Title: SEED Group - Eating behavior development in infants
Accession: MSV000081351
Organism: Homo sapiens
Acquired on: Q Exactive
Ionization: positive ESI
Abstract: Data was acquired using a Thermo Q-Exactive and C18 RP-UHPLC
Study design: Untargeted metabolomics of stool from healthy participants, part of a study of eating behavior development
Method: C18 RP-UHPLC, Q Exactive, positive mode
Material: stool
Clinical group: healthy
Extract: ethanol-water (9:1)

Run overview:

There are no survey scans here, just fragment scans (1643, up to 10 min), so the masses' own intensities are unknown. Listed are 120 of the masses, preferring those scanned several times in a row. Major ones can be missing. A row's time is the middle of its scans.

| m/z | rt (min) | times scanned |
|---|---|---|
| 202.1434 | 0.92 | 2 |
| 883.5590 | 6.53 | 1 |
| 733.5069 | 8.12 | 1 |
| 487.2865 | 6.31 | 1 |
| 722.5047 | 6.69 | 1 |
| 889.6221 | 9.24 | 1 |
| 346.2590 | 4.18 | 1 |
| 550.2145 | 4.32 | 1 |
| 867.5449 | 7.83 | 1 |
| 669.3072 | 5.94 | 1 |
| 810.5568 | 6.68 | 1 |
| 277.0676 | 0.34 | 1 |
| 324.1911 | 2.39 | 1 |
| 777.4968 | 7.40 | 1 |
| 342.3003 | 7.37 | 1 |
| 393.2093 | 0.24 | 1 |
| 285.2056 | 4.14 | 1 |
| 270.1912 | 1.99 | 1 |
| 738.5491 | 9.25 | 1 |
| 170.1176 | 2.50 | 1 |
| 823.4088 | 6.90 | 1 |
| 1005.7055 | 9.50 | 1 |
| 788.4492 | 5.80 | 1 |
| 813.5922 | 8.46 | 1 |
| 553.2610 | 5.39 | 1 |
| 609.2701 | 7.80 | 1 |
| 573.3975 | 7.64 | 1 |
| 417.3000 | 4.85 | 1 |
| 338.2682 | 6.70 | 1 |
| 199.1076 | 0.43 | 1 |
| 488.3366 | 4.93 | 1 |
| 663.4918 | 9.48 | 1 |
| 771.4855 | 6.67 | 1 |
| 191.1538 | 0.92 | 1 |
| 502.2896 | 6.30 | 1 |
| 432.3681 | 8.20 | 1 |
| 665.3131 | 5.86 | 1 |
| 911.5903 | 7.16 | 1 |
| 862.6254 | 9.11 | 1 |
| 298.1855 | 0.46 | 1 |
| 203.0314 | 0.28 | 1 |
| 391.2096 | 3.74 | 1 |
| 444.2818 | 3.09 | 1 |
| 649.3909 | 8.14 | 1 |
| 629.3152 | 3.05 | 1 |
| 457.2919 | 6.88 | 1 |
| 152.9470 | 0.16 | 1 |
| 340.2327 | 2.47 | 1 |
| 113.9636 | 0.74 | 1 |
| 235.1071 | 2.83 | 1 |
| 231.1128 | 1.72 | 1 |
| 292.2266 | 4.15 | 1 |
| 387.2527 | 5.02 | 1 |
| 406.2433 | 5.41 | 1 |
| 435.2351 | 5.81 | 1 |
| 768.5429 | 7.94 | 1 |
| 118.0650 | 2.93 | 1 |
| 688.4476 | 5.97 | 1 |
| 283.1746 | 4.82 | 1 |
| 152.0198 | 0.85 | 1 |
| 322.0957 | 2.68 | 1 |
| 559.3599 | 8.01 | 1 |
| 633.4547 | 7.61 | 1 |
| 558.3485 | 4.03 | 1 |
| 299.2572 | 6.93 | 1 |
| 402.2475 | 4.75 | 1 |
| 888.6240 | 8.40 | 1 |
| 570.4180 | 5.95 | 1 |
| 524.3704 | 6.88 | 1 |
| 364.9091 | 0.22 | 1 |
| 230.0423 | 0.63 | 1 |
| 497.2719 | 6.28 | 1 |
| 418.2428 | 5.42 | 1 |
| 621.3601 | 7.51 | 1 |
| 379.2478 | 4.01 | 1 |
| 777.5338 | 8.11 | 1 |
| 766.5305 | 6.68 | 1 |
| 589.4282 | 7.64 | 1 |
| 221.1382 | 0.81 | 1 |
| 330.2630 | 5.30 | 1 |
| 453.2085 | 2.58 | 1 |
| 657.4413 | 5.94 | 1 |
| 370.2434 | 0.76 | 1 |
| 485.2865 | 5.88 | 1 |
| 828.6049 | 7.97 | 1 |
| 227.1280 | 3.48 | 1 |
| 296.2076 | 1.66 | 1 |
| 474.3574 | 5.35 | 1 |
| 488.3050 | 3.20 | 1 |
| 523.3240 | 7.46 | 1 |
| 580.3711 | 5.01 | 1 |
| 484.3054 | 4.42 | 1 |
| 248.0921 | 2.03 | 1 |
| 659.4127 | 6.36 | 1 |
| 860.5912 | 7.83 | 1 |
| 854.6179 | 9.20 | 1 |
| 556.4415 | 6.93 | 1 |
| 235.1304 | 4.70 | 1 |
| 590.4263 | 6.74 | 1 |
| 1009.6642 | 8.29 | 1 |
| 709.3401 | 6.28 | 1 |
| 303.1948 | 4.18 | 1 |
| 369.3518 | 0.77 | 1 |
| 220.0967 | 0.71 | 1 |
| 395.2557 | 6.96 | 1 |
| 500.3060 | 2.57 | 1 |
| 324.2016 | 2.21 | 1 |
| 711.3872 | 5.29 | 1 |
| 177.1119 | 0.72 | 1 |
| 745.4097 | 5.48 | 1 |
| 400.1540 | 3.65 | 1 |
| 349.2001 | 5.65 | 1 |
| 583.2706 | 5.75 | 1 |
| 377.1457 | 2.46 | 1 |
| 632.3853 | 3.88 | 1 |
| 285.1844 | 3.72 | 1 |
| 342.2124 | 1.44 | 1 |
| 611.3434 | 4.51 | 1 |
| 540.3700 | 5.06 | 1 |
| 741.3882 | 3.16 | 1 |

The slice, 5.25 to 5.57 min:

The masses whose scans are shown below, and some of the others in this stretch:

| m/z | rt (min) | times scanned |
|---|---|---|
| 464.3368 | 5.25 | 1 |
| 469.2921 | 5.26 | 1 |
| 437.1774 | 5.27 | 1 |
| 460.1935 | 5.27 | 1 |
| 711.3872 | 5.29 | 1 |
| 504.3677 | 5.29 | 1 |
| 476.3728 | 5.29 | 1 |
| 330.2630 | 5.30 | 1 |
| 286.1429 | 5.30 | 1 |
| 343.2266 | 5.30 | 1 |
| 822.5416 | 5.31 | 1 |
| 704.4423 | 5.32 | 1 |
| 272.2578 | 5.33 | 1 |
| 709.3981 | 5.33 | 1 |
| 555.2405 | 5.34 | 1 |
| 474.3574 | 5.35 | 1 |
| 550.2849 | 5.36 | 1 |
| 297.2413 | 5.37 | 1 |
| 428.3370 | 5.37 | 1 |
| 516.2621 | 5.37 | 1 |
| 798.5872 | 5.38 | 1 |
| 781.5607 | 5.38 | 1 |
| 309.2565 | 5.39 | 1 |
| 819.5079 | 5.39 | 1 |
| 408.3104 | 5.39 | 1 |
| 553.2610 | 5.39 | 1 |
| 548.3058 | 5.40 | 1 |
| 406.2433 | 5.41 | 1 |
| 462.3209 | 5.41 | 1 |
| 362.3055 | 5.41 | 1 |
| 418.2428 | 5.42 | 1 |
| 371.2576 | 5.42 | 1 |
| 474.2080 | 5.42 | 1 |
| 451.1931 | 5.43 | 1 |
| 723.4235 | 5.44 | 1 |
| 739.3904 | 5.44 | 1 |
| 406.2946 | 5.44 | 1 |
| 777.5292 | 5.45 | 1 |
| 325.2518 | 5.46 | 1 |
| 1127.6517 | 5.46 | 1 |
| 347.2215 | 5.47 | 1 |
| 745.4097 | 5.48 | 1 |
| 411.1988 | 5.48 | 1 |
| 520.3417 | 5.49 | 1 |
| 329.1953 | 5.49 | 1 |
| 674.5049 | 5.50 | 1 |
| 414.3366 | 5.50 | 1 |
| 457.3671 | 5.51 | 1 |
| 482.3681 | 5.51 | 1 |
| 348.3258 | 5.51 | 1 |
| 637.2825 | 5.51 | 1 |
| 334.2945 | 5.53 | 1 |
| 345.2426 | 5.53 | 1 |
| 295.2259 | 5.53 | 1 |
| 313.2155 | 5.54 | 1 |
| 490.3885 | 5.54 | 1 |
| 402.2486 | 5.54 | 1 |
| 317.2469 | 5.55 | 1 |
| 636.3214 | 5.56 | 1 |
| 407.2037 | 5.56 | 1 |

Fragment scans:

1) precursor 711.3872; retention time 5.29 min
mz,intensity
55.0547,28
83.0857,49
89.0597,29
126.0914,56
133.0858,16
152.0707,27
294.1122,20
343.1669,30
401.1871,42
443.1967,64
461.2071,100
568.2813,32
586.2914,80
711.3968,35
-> Small ions: 152.0707 C8H10NO2+, 89.0597 C4H9O2+, 83.0857 C6H11+, 55.0547 C4H7+.

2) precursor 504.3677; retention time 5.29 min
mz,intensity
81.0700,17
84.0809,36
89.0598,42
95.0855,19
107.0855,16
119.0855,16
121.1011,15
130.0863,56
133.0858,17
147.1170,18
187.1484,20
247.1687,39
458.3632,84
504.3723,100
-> Precursor loses CH2O2 to 458.3632. Small ions: 147.1170 C11H15+, 121.1011 C9H13+, 119.0855 C9H11+, 107.0855 C8H11+, 95.0855 C7H11+, 89.0598 C4H9O2+, 84.0809 C5H10N+, 81.0700 C6H9+. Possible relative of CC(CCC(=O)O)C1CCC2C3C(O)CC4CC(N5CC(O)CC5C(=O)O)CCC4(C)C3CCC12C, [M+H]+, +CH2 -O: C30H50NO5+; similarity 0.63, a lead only.

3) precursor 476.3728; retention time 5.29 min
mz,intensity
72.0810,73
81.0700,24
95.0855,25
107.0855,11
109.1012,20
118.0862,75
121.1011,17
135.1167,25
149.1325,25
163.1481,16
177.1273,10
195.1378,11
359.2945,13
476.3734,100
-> [M+H]+ of C29H49NO4; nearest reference CC(C)C(NC1CCC2(C)C(CCC3C2CCC2(C)C(C(C)CCC(=O)O)CCC32)C1)C(=O)O, or a close isomer.
Fragment ions: 476.3734 = precursor | 359.2945 = C24H39O2+ | 195.1378 = C12H19O2+ | 177.1273 = C12H17O+ | 163.1481 = C12H19+ | 149.1325 = C11H17+ | 135.1167 = C10H15+ | 121.1011 = C9H13+ | 118.0862 = C5H12NO2+ | 109.1012 = C8H13+ | 107.0855 = C8H11+ | 95.0855 = C7H11+ | 81.0700 = C6H9+ | 72.0810 = C4H10N+

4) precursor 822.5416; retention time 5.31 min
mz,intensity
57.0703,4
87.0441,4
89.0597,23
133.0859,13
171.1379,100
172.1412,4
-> [M+NH4]+ of C38H76O17, probably CCCCCCCC(=O)OCCOCCOCCOCCOCCOCCOCCOCCOCCOCCOCCOCCOCCOCCOCCO. Estimated probability 0.73. Class: Fatty Acyls.
Fragment ions: 171.1379 = C10H19O2+ (*CCOC(=O)CCCCCCC) | 89.0597 = C4H9O2+ (*CCOCCO) | 57.0703 = C4H9+ (*CCCC)
Candidates for C38H76O17 [M+NH4]+, with the chance of each: CCCCCCCC(=O)OCCOCCOCCOCCOCCOCCOCCOCCOCCOCCOCCOCCOCCOCCOCCO 73% | CCCCC(CC)C(=O)OCCOCCOCCOCCOCCOCCOCCOCCOCCOCCOCCOCCOCCOCCOCCO 4% | none of these 23%

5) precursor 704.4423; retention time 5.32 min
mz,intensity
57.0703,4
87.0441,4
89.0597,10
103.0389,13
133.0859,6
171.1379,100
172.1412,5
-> [M+NH4]+ of C32H62O15; best candidate, uncertain: CCCCCCCC(=O)OCCOCCOCCOCCOCCOCCOCCOCCOCCOCCOCCOCC(=O)O. Estimated probability 0.54. Class: Carboxylic acids and derivatives.
Fragment ions: 171.1379 = C10H19O2+ | 103.0389 = C4H7O3+ | 89.0597 = C4H9O2+ | 87.0441 = C4H7O2+
Candidates for C32H62O15 [M+NH4]+, with the chance of each: CCCCCCCC(=O)OCCOCCOCCOCCOCCOCCOCCOCCOCCOCCOCCOCC(=O)O 54% | CCCCCCCC(=O)OCCOC(=O)COCCOCCOCCOCCOCCOCCOCCOCCOCCOCCO (in silico) 3% | none of these 43%

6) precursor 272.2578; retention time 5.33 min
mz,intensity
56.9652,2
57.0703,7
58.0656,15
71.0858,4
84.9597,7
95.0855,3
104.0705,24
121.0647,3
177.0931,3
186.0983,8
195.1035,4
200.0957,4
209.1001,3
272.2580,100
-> Ion C16H34NO2+, likely [M+H]+ of C16H33NO2; structure open. Estimated probability 0.83. Class: Carboxylic acids and derivatives.
Fragment ions: 272.2580 = precursor | 104.0705 = C4H10NO2+ | 95.0855 = C7H11+ | 71.0858 = C5H11+ | 58.0656 = C3H8N+ | 57.0703 = C4H9+
Candidates for C16H33NO2 [M+H]+, with the chance of each: 2-(Dodecyldimethylammonio)acetate, CCCCCCCCCCCC[N+](C)(C)CC(=O)[O-] 33% | none of these 67%

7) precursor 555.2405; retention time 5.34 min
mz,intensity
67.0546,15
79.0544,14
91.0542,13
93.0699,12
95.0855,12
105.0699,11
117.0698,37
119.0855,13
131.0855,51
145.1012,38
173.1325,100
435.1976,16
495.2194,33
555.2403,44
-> Ion C25H40NaO12+, likely [M+Na]+ of C25H40O12; structure open. This ion alone may not settle the call. Estimated probability 0.72.
Fragment ions: 555.2403 = precursor | 495.2194 = C23H36NaO10+ (loss of C2H4O2) | 435.1976 = C21H32NaO8+ | 173.1325 = C13H17+ | 145.1012 = C11H13+ | 131.0855 = C10H11+ | 119.0855 = C9H11+ | 117.0698 = C9H9+ | 105.0699 = C8H9+ | 95.0855 = C7H11+ | 93.0699 = C7H9+ | 91.0542 = C7H7+ | 79.0544 = C6H7+ | 67.0546 = C5H7+

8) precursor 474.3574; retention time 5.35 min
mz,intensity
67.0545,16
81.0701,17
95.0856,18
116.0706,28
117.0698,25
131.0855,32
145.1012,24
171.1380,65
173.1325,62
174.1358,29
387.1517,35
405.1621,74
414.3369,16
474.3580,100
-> Ion formula probably C29H48NO4+. This spectrum alone may not be enough to confirm it. Estimated probability 0.63.
Fragment ions: 474.3580 = precursor | 414.3369 = C27H44NO2+ (loss of C2H4O2) | 173.1325 = C13H17+ | 171.1380 = C10H19O2+ | 145.1012 = C11H13+ | 131.0855 = C10H11+ | 117.0698 = C9H9+ | 95.0856 = C7H11+ | 81.0701 = C6H9+ | 67.0545 = C5H7+

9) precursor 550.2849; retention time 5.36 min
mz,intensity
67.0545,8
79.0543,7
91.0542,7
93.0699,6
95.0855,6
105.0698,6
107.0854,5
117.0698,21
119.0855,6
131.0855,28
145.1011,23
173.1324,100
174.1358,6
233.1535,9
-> Appears at about the same time as scan 7, and the two masses fit one molecule, C25H40O12, as [M+Na]+ there and [M+NH4]+ here. So this ion is probably C25H44NO12+.
Fragment ions: 233.1535 = C15H21O2+ | 173.1324 = C13H17+ | 145.1011 = C11H13+ | 131.0855 = C10H11+ | 119.0855 = C9H11+ | 117.0698 = C9H9+ | 107.0854 = C8H11+ | 105.0698 = C8H9+ | 95.0855 = C7H11+ | 93.0699 = C7H9+ | 91.0542 = C7H7+ | 79.0543 = C6H7+ | 67.0545 = C5H7+

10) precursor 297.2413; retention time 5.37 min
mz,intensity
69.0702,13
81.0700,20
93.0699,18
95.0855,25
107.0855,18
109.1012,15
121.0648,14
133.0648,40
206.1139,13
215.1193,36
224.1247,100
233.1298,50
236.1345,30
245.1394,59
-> Ion formula probably C18H33O3+. This scan alone may not settle the call. Much of the strong signal is not assigned to this ion.

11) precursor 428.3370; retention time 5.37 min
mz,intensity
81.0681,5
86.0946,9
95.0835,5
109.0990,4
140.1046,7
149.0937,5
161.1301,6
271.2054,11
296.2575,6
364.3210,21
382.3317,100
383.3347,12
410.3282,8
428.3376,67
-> Ion formula probably C24H46NO5+. This scan alone may not settle the call. Estimated probability 0.64.
Fragment ions: 428.3376 = precursor | 410.3282 = C24H44NO4+ (loss of H2O) | 382.3317 = C23H44NO3+ (loss of CH2O2) | 364.3210 = C23H42NO2+ (loss of CH2O2 + H2O) | 296.2575 = C18H34NO2+

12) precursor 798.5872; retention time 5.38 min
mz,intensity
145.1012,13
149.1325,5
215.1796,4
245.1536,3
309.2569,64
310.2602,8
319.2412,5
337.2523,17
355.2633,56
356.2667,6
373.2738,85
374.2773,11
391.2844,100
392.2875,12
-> [2M+NH4]+ of C24H38O4; probably 12-Ketolithocholic acid, CC(CCC(=O)O)C1CCC2C3CCC4CC(O)CCC4(C)C3CC(=O)C12C or a near isomer. Estimated probability 0.78. Class: Steroids and steroid derivatives. This ion alone may not settle the call.
Fragment ions: 391.2844 = C24H39O4+ | 373.2738 = C24H37O3+ | 355.2633 = C24H35O2+ | 337.2523 = C24H33O+ | 319.2412 = C24H31+ | 309.2569 = C23H33+ | 215.1796 = C16H23+ | 149.1325 = C11H17+ | 145.1012 = C11H13+

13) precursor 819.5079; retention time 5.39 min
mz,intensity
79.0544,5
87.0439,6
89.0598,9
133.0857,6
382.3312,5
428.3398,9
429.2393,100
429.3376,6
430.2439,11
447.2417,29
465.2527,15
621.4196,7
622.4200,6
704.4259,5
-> Small ions: 89.0598 C4H9O2+, 87.0439 C4H7O2+.

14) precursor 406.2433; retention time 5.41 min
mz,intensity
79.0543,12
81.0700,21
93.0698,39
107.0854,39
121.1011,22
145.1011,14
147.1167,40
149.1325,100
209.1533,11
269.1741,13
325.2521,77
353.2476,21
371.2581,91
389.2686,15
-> Ion C19H36NO8+, likely [M+NH4]+ of C19H32O8; structure open. Estimated probability 0.92. Class: Carboxylic acids and derivatives. This scan alone may not settle the call.
Fragment ions: 269.1741 = C15H25O4+ | 209.1533 = C13H21O2+ | 149.1325 = C11H17+ | 147.1167 = C11H15+ | 145.1011 = C11H13+ | 121.1011 = C9H13+ | 107.0854 = C8H11+ | 93.0698 = C7H9+ | 81.0700 = C6H9+ | 79.0543 = C6H7+

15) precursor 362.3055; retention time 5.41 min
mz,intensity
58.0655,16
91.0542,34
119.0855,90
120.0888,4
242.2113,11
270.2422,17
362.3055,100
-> [M]+ of C23H40NO2; a weak lead is C[N+](C)(CCCCCCCCCCCCCC(=O)O)Cc1ccccc1 or something close to it. Estimated probability 0.66.
Fragment ions: 362.3055 = precursor | 270.2422 = C16H32NO2+ (loss of C7H8) | 242.2113 = C14H28NO2+ | 119.0855 = C9H11+ | 91.0542 = C7H7+ | 58.0655 = C3H8N+

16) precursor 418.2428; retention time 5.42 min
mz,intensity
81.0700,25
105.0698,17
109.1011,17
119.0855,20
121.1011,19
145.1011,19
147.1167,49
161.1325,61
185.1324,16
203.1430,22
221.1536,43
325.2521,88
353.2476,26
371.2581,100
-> Ion C20H36NO8+, likely [M+NH4]+ of C20H32O8; structure open. Estimated probability 0.96.
Fragment ions: 221.1536 = C14H21O2+ | 203.1430 = C14H19O+ | 185.1324 = C14H17+ | 161.1325 = C12H17+ | 147.1167 = C11H15+ | 145.1011 = C11H13+ | 121.1011 = C9H13+ | 119.0855 = C9H11+ | 109.1011 = C8H13+ | 105.0698 = C8H9+ | 81.0700 = C6H9+

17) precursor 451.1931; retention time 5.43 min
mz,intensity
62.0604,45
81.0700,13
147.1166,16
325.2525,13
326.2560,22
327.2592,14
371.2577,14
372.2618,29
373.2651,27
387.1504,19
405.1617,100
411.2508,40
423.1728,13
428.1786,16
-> Small ions: 147.1166 C11H15+, 81.0700 C6H9+, 62.0604 C2H8NO+.

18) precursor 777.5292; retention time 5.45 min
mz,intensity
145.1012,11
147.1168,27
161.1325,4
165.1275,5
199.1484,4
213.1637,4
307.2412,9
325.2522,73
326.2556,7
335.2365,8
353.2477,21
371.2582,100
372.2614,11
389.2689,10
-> Composition C48H73O8+; not identified further. Estimated probability 1.00. Class: Steroids and steroid derivatives.
Fragment ions: 389.2689 = C24H37O4+ | 371.2582 = C24H35O3+ | 353.2477 = C24H33O2+ | 335.2365 = C24H31O+ | 325.2522 = C23H33O+ | 307.2412 = C23H31+ | 199.1484 = C15H19+ | 165.1275 = C11H17O+ | 161.1325 = C12H17+ | 147.1168 = C11H15+ | 145.1012 = C11H13+

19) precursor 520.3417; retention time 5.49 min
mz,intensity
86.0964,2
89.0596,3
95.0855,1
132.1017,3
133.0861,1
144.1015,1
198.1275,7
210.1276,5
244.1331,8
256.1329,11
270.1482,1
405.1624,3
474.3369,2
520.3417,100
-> Precursor loses CH2O2 to 474.3369. Small ions: 95.0855 C7H11+, 89.0596 C4H9O2+, 86.0964 C5H12N+. Candidate ion formulas, none certain: C26H51NO7P+, score 0.08.

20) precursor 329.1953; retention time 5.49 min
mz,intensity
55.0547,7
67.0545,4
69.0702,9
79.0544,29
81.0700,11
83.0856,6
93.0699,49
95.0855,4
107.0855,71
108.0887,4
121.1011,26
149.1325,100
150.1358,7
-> Ion C17H29O6+, likely [M+H]+ of C17H28O6; structure open. Estimated probability 0.88. Class: Carboxylic acids and derivatives.
Fragment ions: 149.1325 = C11H17+ | 121.1011 = C9H13+ | 107.0855 = C8H11+ | 95.0855 = C7H11+ | 93.0699 = C7H9+ | 83.0856 = C6H11+ | 81.0700 = C6H9+ | 79.0544 = C6H7+ | 69.0702 = C5H9+ | 55.0547 = C4H7+

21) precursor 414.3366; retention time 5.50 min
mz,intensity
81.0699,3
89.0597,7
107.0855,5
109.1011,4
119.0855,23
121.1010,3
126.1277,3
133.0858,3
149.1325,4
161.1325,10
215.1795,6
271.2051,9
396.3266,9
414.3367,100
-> Ion C27H44NO2+, likely [M+H]+ of C27H43NO2; structure open. Estimated probability 0.92. Class: Steroids and steroid derivatives.
Fragment ions: 414.3367 = precursor | 396.3266 = C27H42NO+ (loss of H2O) | 271.2051 = C19H27O+ | 215.1795 = C16H23+ | 161.1325 = C12H17+ | 149.1325 = C11H17+ | 126.1277 = C8H16N+ | 121.1010 = C9H13+ | 119.0855 = C9H11+ | 109.1011 = C8H13+ | 107.0855 = C8H11+ | 81.0699 = C6H9+

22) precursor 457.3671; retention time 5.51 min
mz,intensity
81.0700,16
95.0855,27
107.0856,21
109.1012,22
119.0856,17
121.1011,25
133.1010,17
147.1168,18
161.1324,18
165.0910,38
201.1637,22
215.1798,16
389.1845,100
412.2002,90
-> Small ions: 161.1324 C12H17+, 147.1168 C11H15+, 121.1011 C9H13+, 119.0856 C9H11+, 109.1012 C8H13+, 107.0856 C8H11+, 95.0855 C7H11+, 81.0700 C6H9+.

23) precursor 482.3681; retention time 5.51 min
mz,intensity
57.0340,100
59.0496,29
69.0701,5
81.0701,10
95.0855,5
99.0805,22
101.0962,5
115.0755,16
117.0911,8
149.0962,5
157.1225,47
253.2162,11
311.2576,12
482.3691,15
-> Ion C24H52NO8+, likely [M+NH4]+ of C24H48O8; structure open. Estimated probability 0.87.
Fragment ions: 482.3691 = precursor | 253.2162 = C16H29O2+ | 157.1225 = C9H17O2+ | 149.0962 = C10H13O+ | 117.0911 = C6H13O2+ | 115.0755 = C6H11O2+ | 101.0962 = C6H13O+ | 99.0805 = C6H11O+ | 95.0855 = C7H11+ | 81.0701 = C6H9+ | 69.0701 = C5H9+ | 59.0496 = C3H7O+ | 57.0340 = C3H5O+
Candidates for C24H48O8 [M+NH4]+, with the chance of each: C=CCOCC(C)OCC(C)OCC(C)OCC(C)OCC(C)OCC(C)OCC(C)O (in silico) 10% | 1,5,9,13,17,21,25,29-octaoxacyclodotriacontane, C1COCCCOCCCOCCCOCCCOCCCOCCCOCCCOC1 8% | none of these 82%

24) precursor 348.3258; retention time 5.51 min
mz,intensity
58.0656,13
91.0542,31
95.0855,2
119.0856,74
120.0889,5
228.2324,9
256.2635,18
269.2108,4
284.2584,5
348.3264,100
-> Composition C23H42NO+; not identified further. Estimated probability 0.99. Class: Benzene and substituted derivatives.
Fragment ions: 348.3264 = precursor | 256.2635 = C16H34NO+ (loss of C7H8) | 228.2324 = C14H30NO+ | 119.0856 = C9H11+ | 91.0542 = C7H7+ | 58.0656 = C3H8N+

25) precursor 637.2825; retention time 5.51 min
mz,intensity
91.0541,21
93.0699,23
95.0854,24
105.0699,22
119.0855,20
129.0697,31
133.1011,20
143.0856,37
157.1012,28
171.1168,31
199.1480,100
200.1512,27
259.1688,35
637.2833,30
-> Ion formula probably C30H46NaO13+. Estimated probability 0.56.
Fragment ions: 637.2833 = precursor | 259.1688 = C17H23O2+ | 199.1480 = C15H19+ | 171.1168 = C13H15+ | 157.1012 = C12H13+ | 143.0856 = C11H11+ | 129.0697 = C10H9+ | 119.0855 = C9H11+ | 105.0699 = C8H9+ | 95.0854 = C7H11+ | 93.0699 = C7H9+ | 91.0541 = C7H7+

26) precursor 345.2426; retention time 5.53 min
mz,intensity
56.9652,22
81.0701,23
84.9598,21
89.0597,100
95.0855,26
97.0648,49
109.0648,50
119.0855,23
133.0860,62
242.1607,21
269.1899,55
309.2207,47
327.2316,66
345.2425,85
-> Ion C22H33O3+, likely [M+H]+ of C22H32O3; structure open. Estimated probability 0.84.
Fragment ions: 345.2425 = precursor | 327.2316 = C22H31O2+ (loss of H2O) | 309.2207 = C22H29O+ (loss of 2 H2O) | 269.1899 = C19H25O+ (loss of C3H8O2) | 119.0855 = C9H11+ | 109.0648 = C7H9O+ | 97.0648 = C6H9O+ | 95.0855 = C7H11+ | 81.0701 = C6H9+
Candidates for C22H32O3 [M+H]+, with the chance of each: CC(O)(C=O)C1CCC2C3CCC4=CC(=O)CCC4(C)C3CCC21C 6% | 3-oxo-23,24-bisnor-4-cholenoate, CC(C(=O)O)C1CCC2C3CCC4=CC(=O)CCC4(C)C3CCC12C 5% | CC(C=O)C1CCC2C3C(O)CC4=CC(=O)CCC4(C)C3CCC12C 5% | CC(C=O)C1CCC2C3CCC4=CC(=O)CCC4(C)C3C(O)CC12C 4% | CC(C=O)C1CCC2C3CCC4=CC(=O)CCC4(C)C3(O)CCC12C (in silico) 4% | none of these 76%

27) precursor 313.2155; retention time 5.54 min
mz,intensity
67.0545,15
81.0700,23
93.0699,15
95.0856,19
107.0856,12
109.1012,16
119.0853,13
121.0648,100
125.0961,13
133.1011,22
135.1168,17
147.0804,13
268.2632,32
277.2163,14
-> Small ions: 135.1168 C10H15+, 119.0853 C9H11+, 109.1012 C8H13+, 107.0856 C8H11+, 95.0856 C7H11+, 93.0699 C7H9+, 81.0700 C6H9+, 67.0545 C5H7+.

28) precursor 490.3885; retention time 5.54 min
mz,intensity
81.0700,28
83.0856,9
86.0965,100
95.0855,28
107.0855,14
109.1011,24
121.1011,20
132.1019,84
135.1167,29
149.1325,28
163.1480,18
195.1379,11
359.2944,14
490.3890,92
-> [M+H]+ of C30H51NO4; a weak lead is leucinolithocholic acid, CC(C)CC(NC(=O)CCC(C)C1CCC2C3CCC4CC(O)CCC4(C)C3CCC12C)C(=O)O or something close to it. Estimated probability 0.50. Class: Steroids and steroid derivatives.
Fragment ions: 490.3890 = precursor | 359.2944 = C24H39O2+ | 195.1379 = C12H19O2+ | 163.1480 = C12H19+ | 149.1325 = C11H17+ | 135.1167 = C10H15+ | 132.1019 = C6H14NO2+ | 121.1011 = C9H13+ | 109.1011 = C8H13+ | 107.0855 = C8H11+ | 95.0855 = C7H11+ | 86.0965 = C5H12N+ | 83.0856 = C6H11+ | 81.0700 = C6H9+

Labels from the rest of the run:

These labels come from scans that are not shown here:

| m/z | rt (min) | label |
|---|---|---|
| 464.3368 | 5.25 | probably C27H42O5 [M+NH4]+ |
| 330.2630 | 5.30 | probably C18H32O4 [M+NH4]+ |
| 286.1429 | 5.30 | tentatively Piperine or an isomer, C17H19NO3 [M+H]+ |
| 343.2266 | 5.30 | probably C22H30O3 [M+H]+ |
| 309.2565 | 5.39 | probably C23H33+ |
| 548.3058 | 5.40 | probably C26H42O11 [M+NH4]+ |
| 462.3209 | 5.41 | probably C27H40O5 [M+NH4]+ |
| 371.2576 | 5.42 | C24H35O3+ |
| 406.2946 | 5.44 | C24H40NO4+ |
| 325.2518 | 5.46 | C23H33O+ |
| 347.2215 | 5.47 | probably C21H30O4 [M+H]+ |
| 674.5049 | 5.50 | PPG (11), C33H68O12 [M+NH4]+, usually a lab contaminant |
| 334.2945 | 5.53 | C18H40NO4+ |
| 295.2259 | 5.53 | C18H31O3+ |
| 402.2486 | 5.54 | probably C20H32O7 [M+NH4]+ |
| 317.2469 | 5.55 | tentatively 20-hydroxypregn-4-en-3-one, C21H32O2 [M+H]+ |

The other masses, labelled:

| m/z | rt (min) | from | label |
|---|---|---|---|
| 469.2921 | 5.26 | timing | probably [M+Na]+ of the molecule that gives 464.3368 (C27H42O5) |
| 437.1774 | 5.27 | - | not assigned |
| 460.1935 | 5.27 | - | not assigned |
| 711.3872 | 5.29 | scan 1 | not assigned |
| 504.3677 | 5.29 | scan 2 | not assigned |
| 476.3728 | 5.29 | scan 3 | tentatively CC(C)C(NC1CCC2(C)C(CCC3C2CCC2(C)C(C(C)CCC(=O)O)CCC32)C1)C(=O)O or an isomer, C29H49NO4 [M+H]+ |
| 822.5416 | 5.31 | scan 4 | likely CCCCCCCC(=O)OCCOCCOCCOCCOCCOCCOCCOCCOCCOCCOCCOCCOCCOCCOCCO, C38H76O17 [M+NH4]+, usually a lab contaminant |
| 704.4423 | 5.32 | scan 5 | tentatively CCCCCCCC(=O)OCCOCCOCCOCCOCCOCCOCCOCCOCCOCCOCCOCC(=O)O, C32H62O15 [M+NH4]+, usually a lab contaminant |
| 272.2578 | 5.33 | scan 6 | probably C16H33NO2 [M+H]+ |
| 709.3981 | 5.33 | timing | probably [M+Na]+ of the molecule that gives 704.4423 (C32H62O15), usually a lab contaminant |
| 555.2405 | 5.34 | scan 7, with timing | probably [M+Na]+ of the molecule that gives 550.2849 (C25H40O12) |
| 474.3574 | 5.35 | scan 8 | tentatively C29H48NO4+ |
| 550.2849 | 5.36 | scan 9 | probably C25H40O12 [M+NH4]+ |
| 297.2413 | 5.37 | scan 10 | tentatively C18H33O3+ (the spectrum may be mixed) |
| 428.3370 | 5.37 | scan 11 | tentatively C24H46NO5+ |
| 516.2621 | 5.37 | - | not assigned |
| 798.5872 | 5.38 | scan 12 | likely 12-Ketolithocholic acid or an isomer, C24H38O4 [2M+NH4]+ |
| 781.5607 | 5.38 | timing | probably [2M+H]+ of the molecule that gives 798.5872 (likely 12-Ketolithocholic acid or an isomer) |
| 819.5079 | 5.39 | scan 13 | not assigned |
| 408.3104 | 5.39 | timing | probably [M+NH4]+ of the molecule that gives 798.5872 (likely 12-Ketolithocholic acid or an isomer) |
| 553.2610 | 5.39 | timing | probably [M+Na]+ of the molecule that gives 548.3058 (C26H42O11) |
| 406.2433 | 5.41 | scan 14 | probably C19H32O8 [M+NH4]+ |
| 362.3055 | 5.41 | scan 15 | tentatively C[N+](C)(CCCCCCCCCCCCCC(=O)O)Cc1ccccc1 or an isomer, C23H40NO2 [M]+ |
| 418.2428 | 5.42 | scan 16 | probably C20H32O8 [M+NH4]+ |
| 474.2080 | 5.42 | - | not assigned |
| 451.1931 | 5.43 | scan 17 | not assigned |
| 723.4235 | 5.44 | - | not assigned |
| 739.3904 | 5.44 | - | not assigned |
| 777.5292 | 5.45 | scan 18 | C48H73O8+ |
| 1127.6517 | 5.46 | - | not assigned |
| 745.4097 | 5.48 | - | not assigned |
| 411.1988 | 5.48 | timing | probably [M+Na]+ of the molecule that gives 406.2433 (C19H32O8) |
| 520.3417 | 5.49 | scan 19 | not assigned |
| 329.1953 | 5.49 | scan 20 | probably C17H28O6 [M+H]+ |
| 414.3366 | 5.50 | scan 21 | probably C27H43NO2 [M+H]+ |
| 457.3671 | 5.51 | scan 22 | not assigned |
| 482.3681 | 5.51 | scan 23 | probably C24H48O8 [M+NH4]+ |
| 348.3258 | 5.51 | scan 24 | C23H42NO+ |
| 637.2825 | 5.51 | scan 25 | tentatively C30H46NaO13+ |
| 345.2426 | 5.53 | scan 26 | probably C22H32O3 [M+H]+ |
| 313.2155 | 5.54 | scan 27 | not assigned |
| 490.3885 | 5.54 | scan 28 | tentatively leucinolithocholic acid or an isomer, C30H51NO4 [M+H]+ |
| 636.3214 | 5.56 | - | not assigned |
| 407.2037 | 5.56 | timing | probably [M+Na]+ of the molecule that gives 402.2486 (C20H32O7) |

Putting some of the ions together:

- At 5.25 min, 2 masses probably come from one molecule, C27H42O5: 464.3368 [M+NH4]+ and 469.2921 [M+Na]+.
- At 5.32 min, 2 masses probably come from one molecule, tentatively CCCCCCCC(=O)OCCOCCOCCOCCOCCOCCOCCOCCOCCOCCOCCOCC(=O)O (C32H62O15), usually a lab contaminant: 704.4423 [M+NH4]+ and 709.3981 [M+Na]+.
- At 5.36 min, 2 masses probably come from one molecule, C25H40O12: 550.2849 [M+NH4]+ and 555.2405 [M+Na]+.
- At 5.38 min, 3 masses probably come from one molecule, likely 12-Ketolithocholic acid or an isomer (C24H38O4): 798.5872 [2M+NH4]+, 408.3104 [M+NH4]+ and 781.5607 [2M+H]+.
- At 5.40 min, 2 masses probably come from one molecule, C26H42O11: 548.3058 [M+NH4]+ and 553.2610 [M+Na]+.
- At 5.41 min, 2 masses probably come from one molecule, C19H32O8: 406.2433 [M+NH4]+ and 411.1988 [M+Na]+.
- At 5.54 min, 2 masses probably come from one molecule, C20H32O7: 402.2486 [M+NH4]+ and 407.2037 [M+Na]+.